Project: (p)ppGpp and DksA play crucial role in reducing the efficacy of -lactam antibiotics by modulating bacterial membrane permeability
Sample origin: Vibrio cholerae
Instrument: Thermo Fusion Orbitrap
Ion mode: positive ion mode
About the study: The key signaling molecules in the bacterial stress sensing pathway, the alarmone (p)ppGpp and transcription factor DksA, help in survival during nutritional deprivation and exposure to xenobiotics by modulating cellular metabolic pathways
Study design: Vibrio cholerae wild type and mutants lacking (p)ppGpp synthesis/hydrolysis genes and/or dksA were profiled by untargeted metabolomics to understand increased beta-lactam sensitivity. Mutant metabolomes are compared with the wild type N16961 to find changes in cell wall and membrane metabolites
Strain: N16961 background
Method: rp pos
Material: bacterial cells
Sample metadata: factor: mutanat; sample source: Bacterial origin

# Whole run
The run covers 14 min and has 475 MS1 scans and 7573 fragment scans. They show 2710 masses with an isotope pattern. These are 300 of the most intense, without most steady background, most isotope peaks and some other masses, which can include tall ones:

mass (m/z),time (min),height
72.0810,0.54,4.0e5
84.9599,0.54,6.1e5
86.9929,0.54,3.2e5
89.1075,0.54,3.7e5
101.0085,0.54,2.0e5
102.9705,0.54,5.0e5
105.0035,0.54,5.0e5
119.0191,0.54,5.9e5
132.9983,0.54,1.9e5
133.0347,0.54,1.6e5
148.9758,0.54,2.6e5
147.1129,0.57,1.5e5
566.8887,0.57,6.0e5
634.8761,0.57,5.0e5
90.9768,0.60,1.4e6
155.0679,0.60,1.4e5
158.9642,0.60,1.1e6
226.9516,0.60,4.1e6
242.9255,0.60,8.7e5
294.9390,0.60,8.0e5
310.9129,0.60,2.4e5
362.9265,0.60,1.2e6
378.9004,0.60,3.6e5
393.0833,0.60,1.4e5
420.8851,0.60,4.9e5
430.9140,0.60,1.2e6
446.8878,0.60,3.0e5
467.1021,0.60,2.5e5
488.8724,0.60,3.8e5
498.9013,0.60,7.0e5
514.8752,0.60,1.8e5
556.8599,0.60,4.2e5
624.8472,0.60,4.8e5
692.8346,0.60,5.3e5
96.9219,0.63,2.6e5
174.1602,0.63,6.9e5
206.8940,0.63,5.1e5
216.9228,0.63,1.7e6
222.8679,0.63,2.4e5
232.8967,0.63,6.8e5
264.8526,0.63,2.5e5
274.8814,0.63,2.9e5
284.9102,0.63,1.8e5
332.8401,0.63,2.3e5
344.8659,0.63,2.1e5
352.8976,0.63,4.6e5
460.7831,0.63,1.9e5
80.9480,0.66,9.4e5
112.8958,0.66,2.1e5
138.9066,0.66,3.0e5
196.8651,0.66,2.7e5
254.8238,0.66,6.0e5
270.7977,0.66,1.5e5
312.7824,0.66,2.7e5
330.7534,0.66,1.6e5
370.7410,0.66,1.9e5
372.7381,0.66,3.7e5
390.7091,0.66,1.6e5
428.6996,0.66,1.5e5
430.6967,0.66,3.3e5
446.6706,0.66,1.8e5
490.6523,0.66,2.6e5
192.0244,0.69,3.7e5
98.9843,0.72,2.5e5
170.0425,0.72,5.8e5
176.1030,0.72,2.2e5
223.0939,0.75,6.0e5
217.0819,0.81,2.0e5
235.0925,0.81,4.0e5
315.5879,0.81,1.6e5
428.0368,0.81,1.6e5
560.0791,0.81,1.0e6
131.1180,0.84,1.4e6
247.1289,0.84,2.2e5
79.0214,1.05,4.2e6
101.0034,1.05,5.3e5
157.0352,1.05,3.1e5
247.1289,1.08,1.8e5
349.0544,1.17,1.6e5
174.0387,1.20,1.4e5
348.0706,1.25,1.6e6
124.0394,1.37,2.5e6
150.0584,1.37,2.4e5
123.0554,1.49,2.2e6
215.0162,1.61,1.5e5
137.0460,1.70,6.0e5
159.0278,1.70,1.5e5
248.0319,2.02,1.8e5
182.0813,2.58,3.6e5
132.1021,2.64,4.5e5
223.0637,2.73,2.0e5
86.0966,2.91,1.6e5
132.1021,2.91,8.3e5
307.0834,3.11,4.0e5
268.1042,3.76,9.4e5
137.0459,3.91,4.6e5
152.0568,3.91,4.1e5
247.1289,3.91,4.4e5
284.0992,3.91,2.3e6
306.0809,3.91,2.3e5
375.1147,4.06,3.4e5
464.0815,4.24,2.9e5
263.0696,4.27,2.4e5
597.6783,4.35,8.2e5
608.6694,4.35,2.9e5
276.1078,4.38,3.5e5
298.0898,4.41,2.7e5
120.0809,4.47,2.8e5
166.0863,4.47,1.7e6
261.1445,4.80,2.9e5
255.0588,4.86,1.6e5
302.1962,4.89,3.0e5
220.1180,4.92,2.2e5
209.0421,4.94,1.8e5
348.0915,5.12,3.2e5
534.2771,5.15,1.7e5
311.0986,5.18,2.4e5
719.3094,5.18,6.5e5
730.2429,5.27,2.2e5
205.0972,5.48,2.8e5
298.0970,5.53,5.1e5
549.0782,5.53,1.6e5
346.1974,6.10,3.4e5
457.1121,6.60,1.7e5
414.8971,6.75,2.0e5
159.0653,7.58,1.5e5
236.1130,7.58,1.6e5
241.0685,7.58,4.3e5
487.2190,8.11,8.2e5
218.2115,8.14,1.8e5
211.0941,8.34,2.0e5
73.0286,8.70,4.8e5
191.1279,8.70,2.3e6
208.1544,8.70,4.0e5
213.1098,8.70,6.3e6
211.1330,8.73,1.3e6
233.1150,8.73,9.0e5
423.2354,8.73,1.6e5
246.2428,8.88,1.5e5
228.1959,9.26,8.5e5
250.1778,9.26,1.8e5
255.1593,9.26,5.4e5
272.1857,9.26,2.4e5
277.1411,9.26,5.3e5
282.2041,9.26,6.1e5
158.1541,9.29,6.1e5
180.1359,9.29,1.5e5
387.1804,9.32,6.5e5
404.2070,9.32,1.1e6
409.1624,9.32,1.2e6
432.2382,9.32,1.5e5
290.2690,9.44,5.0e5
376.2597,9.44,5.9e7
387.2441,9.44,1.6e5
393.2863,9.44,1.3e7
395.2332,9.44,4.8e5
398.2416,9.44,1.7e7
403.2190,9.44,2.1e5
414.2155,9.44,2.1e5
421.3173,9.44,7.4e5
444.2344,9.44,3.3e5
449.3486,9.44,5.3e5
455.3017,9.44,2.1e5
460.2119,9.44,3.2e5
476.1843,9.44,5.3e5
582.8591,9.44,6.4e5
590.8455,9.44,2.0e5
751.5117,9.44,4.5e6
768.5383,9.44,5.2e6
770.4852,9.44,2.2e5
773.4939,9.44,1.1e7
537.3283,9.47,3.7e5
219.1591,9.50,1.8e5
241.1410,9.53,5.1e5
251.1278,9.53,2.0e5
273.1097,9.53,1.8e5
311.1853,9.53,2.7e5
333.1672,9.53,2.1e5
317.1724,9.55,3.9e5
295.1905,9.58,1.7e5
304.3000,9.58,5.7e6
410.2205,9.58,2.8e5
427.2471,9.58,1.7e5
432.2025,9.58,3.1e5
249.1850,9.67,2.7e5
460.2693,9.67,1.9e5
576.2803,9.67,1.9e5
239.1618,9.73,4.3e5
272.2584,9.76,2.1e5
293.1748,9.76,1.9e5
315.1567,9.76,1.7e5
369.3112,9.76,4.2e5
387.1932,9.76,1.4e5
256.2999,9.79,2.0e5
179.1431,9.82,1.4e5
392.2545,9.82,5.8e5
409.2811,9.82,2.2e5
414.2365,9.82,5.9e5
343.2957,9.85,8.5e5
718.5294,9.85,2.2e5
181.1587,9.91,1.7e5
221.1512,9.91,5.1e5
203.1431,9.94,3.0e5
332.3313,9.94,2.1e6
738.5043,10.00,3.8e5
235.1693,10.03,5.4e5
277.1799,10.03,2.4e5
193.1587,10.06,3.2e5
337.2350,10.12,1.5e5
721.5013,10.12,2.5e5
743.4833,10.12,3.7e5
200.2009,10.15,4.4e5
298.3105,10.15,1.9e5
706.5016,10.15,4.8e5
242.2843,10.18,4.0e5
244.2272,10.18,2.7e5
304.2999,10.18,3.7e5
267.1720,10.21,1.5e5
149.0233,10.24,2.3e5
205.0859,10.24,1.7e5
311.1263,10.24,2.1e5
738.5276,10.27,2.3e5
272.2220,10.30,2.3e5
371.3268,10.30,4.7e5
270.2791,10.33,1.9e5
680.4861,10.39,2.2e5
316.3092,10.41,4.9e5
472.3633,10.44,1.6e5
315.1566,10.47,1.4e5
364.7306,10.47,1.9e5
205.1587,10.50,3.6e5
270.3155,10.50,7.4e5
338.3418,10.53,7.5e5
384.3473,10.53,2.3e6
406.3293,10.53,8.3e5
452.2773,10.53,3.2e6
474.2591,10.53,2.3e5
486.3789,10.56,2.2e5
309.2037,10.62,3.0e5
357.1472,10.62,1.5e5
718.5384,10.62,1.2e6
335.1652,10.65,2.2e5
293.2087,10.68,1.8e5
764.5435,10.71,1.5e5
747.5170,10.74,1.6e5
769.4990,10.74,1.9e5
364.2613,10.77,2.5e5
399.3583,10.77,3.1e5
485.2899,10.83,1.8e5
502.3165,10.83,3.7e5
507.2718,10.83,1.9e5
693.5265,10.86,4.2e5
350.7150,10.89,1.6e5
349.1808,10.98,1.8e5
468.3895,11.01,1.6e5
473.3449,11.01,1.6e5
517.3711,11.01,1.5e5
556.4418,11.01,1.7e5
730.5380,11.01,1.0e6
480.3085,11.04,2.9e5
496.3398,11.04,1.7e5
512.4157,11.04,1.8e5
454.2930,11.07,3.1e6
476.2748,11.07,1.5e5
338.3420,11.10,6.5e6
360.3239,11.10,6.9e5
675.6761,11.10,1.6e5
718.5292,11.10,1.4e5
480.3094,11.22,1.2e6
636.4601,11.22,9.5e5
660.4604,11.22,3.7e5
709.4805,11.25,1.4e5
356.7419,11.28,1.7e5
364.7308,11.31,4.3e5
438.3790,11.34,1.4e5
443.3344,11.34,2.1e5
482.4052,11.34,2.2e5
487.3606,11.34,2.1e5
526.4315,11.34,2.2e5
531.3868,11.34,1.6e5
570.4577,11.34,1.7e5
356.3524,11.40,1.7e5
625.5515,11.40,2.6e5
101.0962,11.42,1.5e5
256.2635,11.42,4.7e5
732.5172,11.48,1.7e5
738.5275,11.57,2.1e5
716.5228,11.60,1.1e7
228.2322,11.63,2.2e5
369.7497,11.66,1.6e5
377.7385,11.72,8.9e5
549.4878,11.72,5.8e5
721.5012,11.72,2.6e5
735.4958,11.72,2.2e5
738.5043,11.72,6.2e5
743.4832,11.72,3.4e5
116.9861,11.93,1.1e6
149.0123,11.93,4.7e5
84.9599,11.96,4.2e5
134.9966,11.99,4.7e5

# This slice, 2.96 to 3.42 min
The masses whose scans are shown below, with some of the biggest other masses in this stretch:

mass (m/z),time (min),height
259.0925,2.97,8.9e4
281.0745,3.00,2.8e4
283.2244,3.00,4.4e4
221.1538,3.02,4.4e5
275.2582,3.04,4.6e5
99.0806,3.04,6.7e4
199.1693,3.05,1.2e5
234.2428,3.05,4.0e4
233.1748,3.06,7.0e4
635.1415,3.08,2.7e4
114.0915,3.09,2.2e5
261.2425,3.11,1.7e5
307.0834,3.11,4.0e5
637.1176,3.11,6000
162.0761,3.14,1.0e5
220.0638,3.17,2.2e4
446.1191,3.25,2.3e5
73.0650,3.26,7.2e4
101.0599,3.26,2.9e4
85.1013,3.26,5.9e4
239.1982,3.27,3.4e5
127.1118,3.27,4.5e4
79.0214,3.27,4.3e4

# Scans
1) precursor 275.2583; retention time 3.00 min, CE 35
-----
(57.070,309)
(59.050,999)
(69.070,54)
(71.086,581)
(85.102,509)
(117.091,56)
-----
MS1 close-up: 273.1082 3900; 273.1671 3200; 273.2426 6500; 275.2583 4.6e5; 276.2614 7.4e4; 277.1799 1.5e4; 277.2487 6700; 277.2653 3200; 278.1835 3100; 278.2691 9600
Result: Likely formula C16H34O3 ([M+H]+, ion C16H35O3+).
Chance of each structure for C16H34O3 [M+H]+:
- 1-(1-decoxypropan-2-yloxy)propan-2-ol, CCCCCCCCCCOCC(C)OCC(C)O: 0.11
- CC(C)CCCC(C)CCOCC(C)OCC(C)O (in silico): 0.08
- none of these: 0.81
Peak assignments:
- 117.091 = C6H13O2+ (loss of C10H22O)
- 85.102 = C6H13+ (loss of C10H22O3)
- 71.086 = C5H11+
- 69.070 = C5H9+
- 59.050 = C3H7O+
- 57.070 = C4H9+

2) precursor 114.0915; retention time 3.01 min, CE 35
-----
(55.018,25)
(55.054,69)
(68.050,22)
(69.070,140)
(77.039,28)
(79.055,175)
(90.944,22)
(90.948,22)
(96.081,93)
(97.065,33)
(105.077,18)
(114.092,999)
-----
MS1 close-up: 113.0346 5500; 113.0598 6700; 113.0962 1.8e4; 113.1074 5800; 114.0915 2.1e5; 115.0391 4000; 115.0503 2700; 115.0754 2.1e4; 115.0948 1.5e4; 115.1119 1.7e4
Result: Composition C6H12NO+; not identified further.
Peak assignments:
- 114.092 = C6H12NO+ precursor
- 97.065 = C6H9O+ (loss of NH3)
- 96.081 = C6H10N+ (loss of H2O)
- 79.055 = C6H7+ (loss of H2O + NH3)
- 69.070 = C5H9+ (loss of CH3NO)
- 68.050 = C4H6N+ (loss of C2H6O)
- 55.054 = C4H7+ (loss of C2H5NO)
- 55.018 = C3H3O+ (loss of C3H9N)

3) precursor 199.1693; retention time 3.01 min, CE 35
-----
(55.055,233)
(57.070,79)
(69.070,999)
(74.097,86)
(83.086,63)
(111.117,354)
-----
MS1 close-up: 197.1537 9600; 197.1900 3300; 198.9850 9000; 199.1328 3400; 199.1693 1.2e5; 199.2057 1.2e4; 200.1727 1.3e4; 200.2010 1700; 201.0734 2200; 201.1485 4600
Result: Composition C12H23O2+; not identified further.
Peak assignments:
- 111.117 = C8H15+ (loss of C4H8O2)
- 83.086 = C6H11+ (loss of C6H12O2)
- 69.070 = C5H9+ (loss of C7H14O2)
- 57.070 = C4H9+ (loss of C8H14O2)
- 55.055 = C4H7+ (loss of C8H16O2)

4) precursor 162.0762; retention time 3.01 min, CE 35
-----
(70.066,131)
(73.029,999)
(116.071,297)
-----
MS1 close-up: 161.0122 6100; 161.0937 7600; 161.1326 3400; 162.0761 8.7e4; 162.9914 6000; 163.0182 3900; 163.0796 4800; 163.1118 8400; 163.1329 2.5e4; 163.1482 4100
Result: Composition C6H12NO4+; not identified further.
Peak assignments:
- 116.071 = C5H10NO2+ (loss of CH2O2)
- 73.029 = C3H5O2+ (loss of C3H7NO2)
- 70.066 = C4H8N+ (loss of C2H4O4)

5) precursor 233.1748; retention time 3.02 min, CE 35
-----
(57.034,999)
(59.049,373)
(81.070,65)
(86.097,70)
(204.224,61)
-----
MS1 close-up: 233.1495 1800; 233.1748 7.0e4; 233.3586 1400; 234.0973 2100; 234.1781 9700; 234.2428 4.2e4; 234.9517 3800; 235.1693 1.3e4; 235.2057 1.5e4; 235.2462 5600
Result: Composition C12H25O4+; not identified further.
Peak assignments:
- 81.070 = C6H9+
- 59.049 = C3H7O+ (loss of C9H18O3)
- 57.034 = C3H5O+ (loss of C9H20O3)

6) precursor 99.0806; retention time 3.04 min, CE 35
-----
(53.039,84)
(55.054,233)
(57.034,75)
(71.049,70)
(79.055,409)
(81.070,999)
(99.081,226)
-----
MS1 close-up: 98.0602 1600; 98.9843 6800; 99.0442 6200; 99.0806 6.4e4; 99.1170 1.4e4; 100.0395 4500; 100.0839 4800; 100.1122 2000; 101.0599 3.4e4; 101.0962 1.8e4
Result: Likely formula C6H10O ([M+H]+, ion C6H11O+).
Chance of each structure for C6H10O [M+H]+:
- Cyclohexanone, O=C1CCCCC1: 0.22
- 3-methylcyclopentanone, CC1CCC(=O)C1: 0.08
- 4-hexen-3-one, CC=CC(=O)CC: 0.07
- none of these: 0.63
Peak assignments:
- 99.081 = C6H11O+ precursor
- 81.070 = C6H9+ (loss of H2O)
- 71.049 = C4H7O+ (loss of C2H4)
- 57.034 = C3H5O+ (loss of C3H6)
- 55.054 = C4H7+ (loss of C2H4O)
- 53.039 = C4H5+ (loss of C2H6O)

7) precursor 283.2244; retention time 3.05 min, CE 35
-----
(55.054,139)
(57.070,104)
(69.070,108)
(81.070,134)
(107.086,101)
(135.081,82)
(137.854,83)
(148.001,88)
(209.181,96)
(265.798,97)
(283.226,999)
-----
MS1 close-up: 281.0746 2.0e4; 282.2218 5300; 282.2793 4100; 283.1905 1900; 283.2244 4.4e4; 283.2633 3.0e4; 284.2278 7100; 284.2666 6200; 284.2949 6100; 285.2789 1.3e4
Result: Likely formula C15H32O3 ([M+Na]+, ion C15H32NaO3+). Likely class: Organooxygen compounds. This ion alone may not settle the call.
Peak assignments:
- 283.226 = C15H32NaO3+ precursor
- 107.086 = C8H11+
- 81.070 = C6H9+
- 69.070 = C5H9+
- 57.070 = C4H9+
- 55.054 = C4H7+

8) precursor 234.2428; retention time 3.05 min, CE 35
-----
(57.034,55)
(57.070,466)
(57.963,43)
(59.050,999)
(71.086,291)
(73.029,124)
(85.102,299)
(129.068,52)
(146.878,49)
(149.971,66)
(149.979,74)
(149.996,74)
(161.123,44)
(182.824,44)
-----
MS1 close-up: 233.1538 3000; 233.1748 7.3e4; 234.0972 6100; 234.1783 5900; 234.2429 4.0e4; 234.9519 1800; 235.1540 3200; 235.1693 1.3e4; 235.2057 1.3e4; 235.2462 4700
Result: Likely formula C13H28O2 ([M+NH4]+, ion C13H32NO2+). Likely class: Organooxygen compounds.
Peak assignments:
- 85.102 = C6H13+
- 71.086 = C5H11+
- 59.050 = C3H7O+
- 57.070 = C4H9+
- 57.034 = C3H5O+

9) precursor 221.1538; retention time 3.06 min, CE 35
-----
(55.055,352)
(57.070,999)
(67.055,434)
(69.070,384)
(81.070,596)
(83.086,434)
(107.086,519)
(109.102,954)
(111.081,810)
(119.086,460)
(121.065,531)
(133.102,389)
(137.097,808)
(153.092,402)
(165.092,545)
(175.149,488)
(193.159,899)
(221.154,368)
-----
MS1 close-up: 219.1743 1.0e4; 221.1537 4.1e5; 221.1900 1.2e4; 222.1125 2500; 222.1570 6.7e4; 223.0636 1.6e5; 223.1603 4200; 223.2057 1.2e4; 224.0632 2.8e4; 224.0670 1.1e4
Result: Composition C14H21O2+; not identified further.
Peak assignments:
- 221.154 = C14H21O2+ precursor
- 193.159 = C13H21O+ (loss of CO)
- 175.149 = C13H19+ (loss of CH2O2)
- 165.092 = C10H13O2+ (loss of C4H8)
- 153.092 = C9H13O2+ (loss of C5H8)
- 137.097 = C9H13O+ (loss of C5H8O)
- 133.102 = C10H13+ (loss of C4H8O2)
- 121.065 = C8H9O+ (loss of C6H12O)
- 119.086 = C9H11+ (loss of C5H10O2)
- 111.081 = C7H11O+ (loss of C7H10O)
- 109.102 = C8H13+ (loss of C6H8O2)
- 107.086 = C8H11+ (loss of C6H10O2)
- 83.086 = C6H11+ (loss of C8H10O2)
- 81.070 = C6H9+ (loss of C8H12O2)
- 69.070 = C5H9+ (loss of C9H12O2)
- 67.055 = C5H7+ (loss of C9H14O2)
- 57.070 = C4H9+ (loss of C10H12O2)
- 55.055 = C4H7+ (loss of C10H14O2)

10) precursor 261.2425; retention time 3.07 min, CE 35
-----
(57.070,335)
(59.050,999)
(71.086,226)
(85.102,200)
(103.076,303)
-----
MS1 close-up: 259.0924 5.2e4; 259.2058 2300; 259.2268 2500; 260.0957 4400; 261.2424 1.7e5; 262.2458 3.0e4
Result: Likely formula C15H32O3 ([M+H]+, ion C15H33O3+). Likely class: Organooxygen compounds.
Chance of each structure for C15H32O3 [M+H]+:
- 1-[2-(2-methoxyethoxy)ethoxy]decane, CCCCCCCCCCOCCOCCOC: 0.45
- none of these: 0.55
Peak assignments:
- 103.076 = C5H11O2+ (loss of C10H22O)
- 85.102 = C6H13+ (loss of C9H20O3)
- 71.086 = C5H11+ (loss of C10H22O3)
- 59.050 = C3H7O+
- 57.070 = C4H9+

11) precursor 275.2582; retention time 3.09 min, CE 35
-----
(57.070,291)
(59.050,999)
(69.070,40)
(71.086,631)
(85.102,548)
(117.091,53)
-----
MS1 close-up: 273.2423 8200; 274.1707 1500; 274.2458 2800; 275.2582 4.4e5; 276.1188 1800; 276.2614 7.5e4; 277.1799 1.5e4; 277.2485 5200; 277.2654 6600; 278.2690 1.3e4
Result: Likely formula C16H34O3 ([M+H]+, ion C16H35O3+).
Chance of each structure for C16H34O3 [M+H]+:
- 1-(1-decoxypropan-2-yloxy)propan-2-ol, CCCCCCCCCCOCC(C)OCC(C)O: 0.11
- CC(C)CCCC(C)CCOCC(C)OCC(C)O (in silico): 0.08
- none of these: 0.81
Peak assignments:
- 117.091 = C6H13O2+ (loss of C10H22O)
- 85.102 = C6H13+ (loss of C10H22O3)
- 71.086 = C5H11+
- 69.070 = C5H9+
- 59.050 = C3H7O+
- 57.070 = C4H9+

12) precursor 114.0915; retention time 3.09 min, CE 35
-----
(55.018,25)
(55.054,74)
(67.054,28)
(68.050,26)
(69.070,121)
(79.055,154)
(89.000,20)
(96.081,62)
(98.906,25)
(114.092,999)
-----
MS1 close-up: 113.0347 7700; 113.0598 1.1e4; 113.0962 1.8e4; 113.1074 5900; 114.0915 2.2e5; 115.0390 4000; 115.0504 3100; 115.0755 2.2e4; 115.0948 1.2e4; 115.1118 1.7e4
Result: Composition C6H12NO+; not identified further.
Peak assignments:
- 114.092 = C6H12NO+ precursor
- 96.081 = C6H10N+ (loss of H2O)
- 79.055 = C6H7+ (loss of H2O + NH3)
- 69.070 = C5H9+ (loss of CH3NO)
- 68.050 = C4H6N+ (loss of C2H6O)
- 67.054 = C5H7+ (loss of CH5NO)
- 55.054 = C4H7+ (loss of C2H5NO)
- 55.018 = C3H3O+ (loss of C3H9N)

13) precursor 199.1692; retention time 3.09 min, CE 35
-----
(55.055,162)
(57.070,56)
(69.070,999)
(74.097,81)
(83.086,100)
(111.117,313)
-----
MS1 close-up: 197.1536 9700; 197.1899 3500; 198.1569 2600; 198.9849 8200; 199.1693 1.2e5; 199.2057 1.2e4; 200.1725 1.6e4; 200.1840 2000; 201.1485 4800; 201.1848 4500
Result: Composition C12H23O2+; not identified further.
Peak assignments:
- 111.117 = C8H15+ (loss of C4H8O2)
- 83.086 = C6H11+ (loss of C6H12O2)
- 69.070 = C5H9+ (loss of C7H14O2)
- 57.070 = C4H9+ (loss of C8H14O2)
- 55.055 = C4H7+ (loss of C8H16O2)

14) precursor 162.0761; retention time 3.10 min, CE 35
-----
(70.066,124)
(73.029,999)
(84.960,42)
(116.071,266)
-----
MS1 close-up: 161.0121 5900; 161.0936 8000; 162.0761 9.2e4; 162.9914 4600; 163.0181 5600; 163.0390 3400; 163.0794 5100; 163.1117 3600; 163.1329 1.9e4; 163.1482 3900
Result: Composition C6H12NO4+; not identified further.
Peak assignments:
- 116.071 = C5H10NO2+ (loss of CH2O2)
- 73.029 = C3H5O2+ (loss of C3H7NO2)
- 70.066 = C4H8N+ (loss of C2H4O4)

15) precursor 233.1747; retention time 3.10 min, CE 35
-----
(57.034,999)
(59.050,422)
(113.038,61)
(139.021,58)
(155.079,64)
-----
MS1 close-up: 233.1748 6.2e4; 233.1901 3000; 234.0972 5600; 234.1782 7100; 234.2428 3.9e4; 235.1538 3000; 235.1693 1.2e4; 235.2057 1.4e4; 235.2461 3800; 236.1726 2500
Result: Composition C12H25O4+; not identified further.
Chance of each structure:
- 3-[3-(3-prop-2-enoxypropoxy)propoxy]propan-1-ol, C=CCOCCCOCCCOCCCO as [M+H]+: 0.06
- Tetrapropylene glycol, CC(O)COC(C)COC(C)COC(C)CO as [M+H-H2O]+: 0.06
- none of these: 0.88
Peak assignments:
- 59.050 = C3H7O+ (loss of C9H18O3)
- 57.034 = C3H5O+ (loss of C9H20O3)

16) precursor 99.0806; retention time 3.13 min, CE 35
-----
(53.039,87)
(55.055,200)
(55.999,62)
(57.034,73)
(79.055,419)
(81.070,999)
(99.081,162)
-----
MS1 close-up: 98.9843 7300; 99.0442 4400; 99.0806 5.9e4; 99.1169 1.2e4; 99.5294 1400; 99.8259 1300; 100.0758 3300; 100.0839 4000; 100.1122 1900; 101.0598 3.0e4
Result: Likely formula C6H10O ([M+H]+, ion C6H11O+).
Chance of each structure for C6H10O [M+H]+:
- Cyclohexanone, O=C1CCCCC1: 0.21
- 3-methylcyclopentanone, CC1CCC(=O)C1: 0.08
- 4-hexen-3-one, CC=CC(=O)CC: 0.07
- none of these: 0.64
Peak assignments:
- 99.081 = C6H11O+ precursor
- 81.070 = C6H9+ (loss of H2O)
- 57.034 = C3H5O+ (loss of C3H6)
- 55.055 = C4H7+ (loss of C2H4O)
- 53.039 = C4H5+ (loss of C2H6O)

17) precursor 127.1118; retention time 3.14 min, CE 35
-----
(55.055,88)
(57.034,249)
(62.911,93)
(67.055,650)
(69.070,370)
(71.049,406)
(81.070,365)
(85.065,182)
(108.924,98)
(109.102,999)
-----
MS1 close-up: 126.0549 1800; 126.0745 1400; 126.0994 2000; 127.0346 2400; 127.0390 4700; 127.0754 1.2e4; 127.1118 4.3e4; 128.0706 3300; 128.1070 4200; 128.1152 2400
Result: Likely formula C8H14O ([M+H]+, ion C8H15O+).
Peak assignments:
- 109.102 = C8H13+ (loss of H2O)
- 85.065 = C5H9O+ (loss of C3H6)
- 81.070 = C6H9+ (loss of C2H6O)
- 71.049 = C4H7O+ (loss of C4H8)
- 69.070 = C5H9+ (loss of C3H6O)
- 67.055 = C5H7+ (loss of C3H8O)
- 57.034 = C3H5O+ (loss of C5H10)
- 55.055 = C4H7+ (loss of C4H8O)

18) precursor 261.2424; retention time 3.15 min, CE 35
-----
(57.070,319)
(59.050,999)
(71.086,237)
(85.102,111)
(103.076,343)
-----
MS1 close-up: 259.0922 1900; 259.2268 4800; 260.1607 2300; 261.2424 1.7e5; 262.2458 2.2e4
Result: Likely formula C15H32O3 ([M+H]+, ion C15H33O3+). Likely class: Organooxygen compounds.
Chance of each structure for C15H32O3 [M+H]+:
- 1-[2-(2-methoxyethoxy)ethoxy]decane, CCCCCCCCCCOCCOCCOC: 0.45
- none of these: 0.55
Peak assignments:
- 103.076 = C5H11O2+ (loss of C10H22O)
- 85.102 = C6H13+ (loss of C9H20O3)
- 71.086 = C5H11+ (loss of C10H22O3)
- 59.050 = C3H7O+
- 57.070 = C4H9+

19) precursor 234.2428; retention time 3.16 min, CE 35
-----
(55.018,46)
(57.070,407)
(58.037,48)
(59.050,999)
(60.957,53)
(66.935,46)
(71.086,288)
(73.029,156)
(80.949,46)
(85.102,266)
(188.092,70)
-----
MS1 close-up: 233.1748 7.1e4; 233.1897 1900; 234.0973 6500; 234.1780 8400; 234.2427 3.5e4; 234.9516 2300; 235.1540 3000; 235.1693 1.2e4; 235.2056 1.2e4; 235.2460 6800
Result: Likely formula C13H28O2 ([M+NH4]+, ion C13H32NO2+). Likely class: Organooxygen compounds.
Peak assignments:
- 85.102 = C6H13+
- 71.086 = C5H11+
- 59.050 = C3H7O+
- 57.070 = C4H9+

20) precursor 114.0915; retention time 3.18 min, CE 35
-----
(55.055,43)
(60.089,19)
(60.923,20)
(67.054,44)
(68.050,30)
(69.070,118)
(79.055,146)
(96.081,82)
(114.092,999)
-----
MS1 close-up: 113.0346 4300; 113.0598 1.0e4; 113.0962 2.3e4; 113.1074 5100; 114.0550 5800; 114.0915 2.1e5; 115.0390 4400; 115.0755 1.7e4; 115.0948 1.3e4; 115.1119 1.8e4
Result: Composition C6H12NO+; not identified further.
Peak assignments:
- 114.092 = C6H12NO+ precursor
- 96.081 = C6H10N+ (loss of H2O)
- 79.055 = C6H7+ (loss of H2O + NH3)
- 69.070 = C5H9+ (loss of CH3NO)
- 68.050 = C4H6N+ (loss of C2H6O)
- 67.054 = C5H7+ (loss of CH5NO)
- 55.055 = C4H7+ (loss of C2H5NO)

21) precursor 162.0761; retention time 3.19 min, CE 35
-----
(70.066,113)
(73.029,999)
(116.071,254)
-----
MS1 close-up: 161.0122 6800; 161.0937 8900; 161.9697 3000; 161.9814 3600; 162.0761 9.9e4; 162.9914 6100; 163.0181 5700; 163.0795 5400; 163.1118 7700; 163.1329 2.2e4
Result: Composition C6H12NO4+; not identified further.
Peak assignments:
- 116.071 = C5H10NO2+ (loss of CH2O2)
- 73.029 = C3H5O2+ (loss of C3H7NO2)
- 70.066 = C4H8N+ (loss of C2H4O4)

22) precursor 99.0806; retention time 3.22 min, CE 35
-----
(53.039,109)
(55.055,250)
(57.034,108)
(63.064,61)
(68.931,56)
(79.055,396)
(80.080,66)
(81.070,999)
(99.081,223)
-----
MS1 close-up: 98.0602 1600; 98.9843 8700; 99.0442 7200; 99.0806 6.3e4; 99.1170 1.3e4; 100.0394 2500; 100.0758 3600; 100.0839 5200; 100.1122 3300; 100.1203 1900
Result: Likely formula C6H10O ([M+H]+, ion C6H11O+).
Chance of each structure for C6H10O [M+H]+:
- Cyclohexanone, O=C1CCCCC1: 0.21
- 3-methylcyclopentanone, CC1CCC(=O)C1: 0.08
- 4-hexen-3-one, CC=CC(=O)CC: 0.07
- none of these: 0.64
Peak assignments:
- 99.081 = C6H11O+ precursor
- 81.070 = C6H9+ (loss of H2O)
- 57.034 = C3H5O+ (loss of C3H6)
- 55.055 = C4H7+ (loss of C2H4O)
- 53.039 = C4H5+ (loss of C2H6O)

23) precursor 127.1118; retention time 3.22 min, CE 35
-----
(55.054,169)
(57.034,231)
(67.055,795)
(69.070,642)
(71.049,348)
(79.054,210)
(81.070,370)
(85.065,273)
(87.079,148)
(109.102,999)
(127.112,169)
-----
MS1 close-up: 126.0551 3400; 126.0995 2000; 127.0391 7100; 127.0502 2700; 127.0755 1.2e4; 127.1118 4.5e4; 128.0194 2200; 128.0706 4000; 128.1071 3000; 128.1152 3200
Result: Likely formula C8H14O ([M+H]+, ion C8H15O+).
Peak assignments:
- 127.112 = C8H15O+ precursor
- 109.102 = C8H13+ (loss of H2O)
- 85.065 = C5H9O+ (loss of C3H6)
- 81.070 = C6H9+ (loss of C2H6O)
- 79.054 = C6H7+
- 71.049 = C4H7O+ (loss of C4H8)
- 69.070 = C5H9+ (loss of C3H6O)
- 67.055 = C5H7+ (loss of C3H8O)
- 57.034 = C3H5O+ (loss of C5H10)
- 55.054 = C4H7+ (loss of C4H8O)

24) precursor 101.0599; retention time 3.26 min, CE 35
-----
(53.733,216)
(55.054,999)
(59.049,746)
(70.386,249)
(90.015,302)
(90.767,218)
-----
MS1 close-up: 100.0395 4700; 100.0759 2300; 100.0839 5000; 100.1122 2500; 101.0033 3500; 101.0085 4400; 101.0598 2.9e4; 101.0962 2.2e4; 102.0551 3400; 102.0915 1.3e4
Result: Likely formula C5H8O2 ([M+H]+, ion C5H9O2+). The spectrum may be mixed.
Chance of each structure for C5H8O2 [M+H]+:
- CCC(=O)C(C)=O: 0.34
- Acetylacetone, CC(=O)CC(C)=O: 0.25
- Allyl acetate, C=CCOC(C)=O: 0.07
- none of these: 0.34
Peak assignments:
- 59.049 = C3H7O+ (loss of C2H2O)
- 55.054 = C4H7+ (loss of CH2O2)

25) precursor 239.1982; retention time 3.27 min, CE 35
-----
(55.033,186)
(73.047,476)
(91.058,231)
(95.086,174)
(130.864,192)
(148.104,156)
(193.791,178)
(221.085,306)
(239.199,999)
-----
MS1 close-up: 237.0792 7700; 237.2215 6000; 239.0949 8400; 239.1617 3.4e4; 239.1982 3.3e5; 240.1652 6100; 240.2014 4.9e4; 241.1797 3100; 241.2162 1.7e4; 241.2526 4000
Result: Likely siloxane background ion. This scan alone may not settle the call.

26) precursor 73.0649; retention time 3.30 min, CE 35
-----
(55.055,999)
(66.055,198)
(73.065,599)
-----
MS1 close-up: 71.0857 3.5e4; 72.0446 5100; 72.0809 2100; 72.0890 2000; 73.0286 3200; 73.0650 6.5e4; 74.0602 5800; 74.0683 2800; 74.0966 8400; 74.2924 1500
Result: Composition C4H9O+; not identified further. This scan alone may not settle the call.
Chance of each structure for C4H8O [M+H]+:
- 2-methylpropanal, CC(C)C=O: 0.13
- Butanone, CCC(C)=O: 0.07
- Butanal, CCCC=O: 0.03
- none of these: 0.77
Peak assignments:
- 73.065 = C4H9O+ precursor
- 55.055 = C4H7+ (loss of H2O)

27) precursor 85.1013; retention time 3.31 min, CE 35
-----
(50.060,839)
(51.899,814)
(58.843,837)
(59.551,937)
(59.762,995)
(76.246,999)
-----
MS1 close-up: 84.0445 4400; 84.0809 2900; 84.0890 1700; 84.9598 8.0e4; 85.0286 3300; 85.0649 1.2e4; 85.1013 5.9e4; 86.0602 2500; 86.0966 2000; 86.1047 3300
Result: Tentative composition C6H13+. This scan alone may not settle the call. Some main peaks are unassigned, so the spectrum may be mixed. The spectrum may be mixed.

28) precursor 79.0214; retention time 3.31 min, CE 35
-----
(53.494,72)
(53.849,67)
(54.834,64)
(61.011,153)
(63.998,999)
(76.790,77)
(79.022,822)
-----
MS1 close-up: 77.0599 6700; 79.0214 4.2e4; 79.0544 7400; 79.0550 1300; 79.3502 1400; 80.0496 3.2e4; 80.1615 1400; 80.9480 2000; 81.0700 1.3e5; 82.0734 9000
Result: Best structure, with high confidence: Dimethyl sulfoxide, C[S+](C)[O-] (C2H6OS, [M+H]+).
Chance of each structure for C2H6OS [M+H]+:
- Dimethyl sulfoxide, C[S+](C)[O-]: 0.90
- none of these: 0.10
Peak assignments:
- 79.022 = C2H7OS+ precursor
- 61.011 = C2H5S+ (loss of H2O)

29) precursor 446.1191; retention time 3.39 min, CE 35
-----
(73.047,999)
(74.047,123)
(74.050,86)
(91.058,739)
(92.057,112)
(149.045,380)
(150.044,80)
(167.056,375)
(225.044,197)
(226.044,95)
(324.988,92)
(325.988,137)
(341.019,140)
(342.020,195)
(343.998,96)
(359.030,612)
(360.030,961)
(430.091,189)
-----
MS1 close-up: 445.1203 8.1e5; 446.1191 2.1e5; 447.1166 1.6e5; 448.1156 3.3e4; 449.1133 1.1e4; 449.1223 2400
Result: Likely siloxane background ion.

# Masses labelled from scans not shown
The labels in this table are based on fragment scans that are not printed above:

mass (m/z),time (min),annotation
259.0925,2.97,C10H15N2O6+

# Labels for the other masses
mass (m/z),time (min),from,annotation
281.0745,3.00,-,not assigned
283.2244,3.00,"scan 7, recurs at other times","probably C15H32O3 [M+Na]+ (perhaps background, or a peak's tail)"
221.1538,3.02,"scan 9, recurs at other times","C14H21O2+ (perhaps background, or a peak's tail)"
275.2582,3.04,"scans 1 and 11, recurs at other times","probably C16H34O3 [M+H]+ (perhaps background, or a peak's tail)"
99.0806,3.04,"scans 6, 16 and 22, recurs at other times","probably C6H10O [M+H]+ (perhaps background, or a peak's tail)"
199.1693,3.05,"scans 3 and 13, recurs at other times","C12H23O2+ (perhaps background, or a peak's tail)"
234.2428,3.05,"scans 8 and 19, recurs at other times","probably C13H28O2 [M+NH4]+ (perhaps background, or a peak's tail)"
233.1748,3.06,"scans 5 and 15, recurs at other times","C12H25O4+ (perhaps background, or a peak's tail)"
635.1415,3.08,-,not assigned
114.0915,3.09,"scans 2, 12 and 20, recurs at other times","C6H12NO+ (perhaps background, or a peak's tail)"
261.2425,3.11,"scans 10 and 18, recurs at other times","probably C15H32O3 [M+H]+ (perhaps background, or a peak's tail)"
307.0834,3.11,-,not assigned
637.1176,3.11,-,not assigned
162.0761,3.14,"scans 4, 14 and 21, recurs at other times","C6H12NO4+ (perhaps background, or a peak's tail)"
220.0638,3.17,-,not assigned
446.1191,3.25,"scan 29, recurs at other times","probably a siloxane background ion (perhaps background, or a peak's tail)"
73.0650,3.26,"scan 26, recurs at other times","probably C4H9O+ (perhaps background, or a peak's tail)"
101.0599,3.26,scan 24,probably C5H8O2 [M+H]+ (the spectrum may be mixed)
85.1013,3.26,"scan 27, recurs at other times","tentatively C6H13+ (the spectrum may be mixed) (perhaps background, or a peak's tail)"
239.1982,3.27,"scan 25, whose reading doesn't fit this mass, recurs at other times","not assigned (perhaps background, or a peak's tail)"
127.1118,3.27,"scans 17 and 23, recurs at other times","probably C8H14O [M+H]+ (perhaps background, or a peak's tail)"
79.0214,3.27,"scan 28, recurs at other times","Dimethyl sulfoxide, C2H6OS [M+H]+, usually a lab contaminant (perhaps background, or a peak's tail)"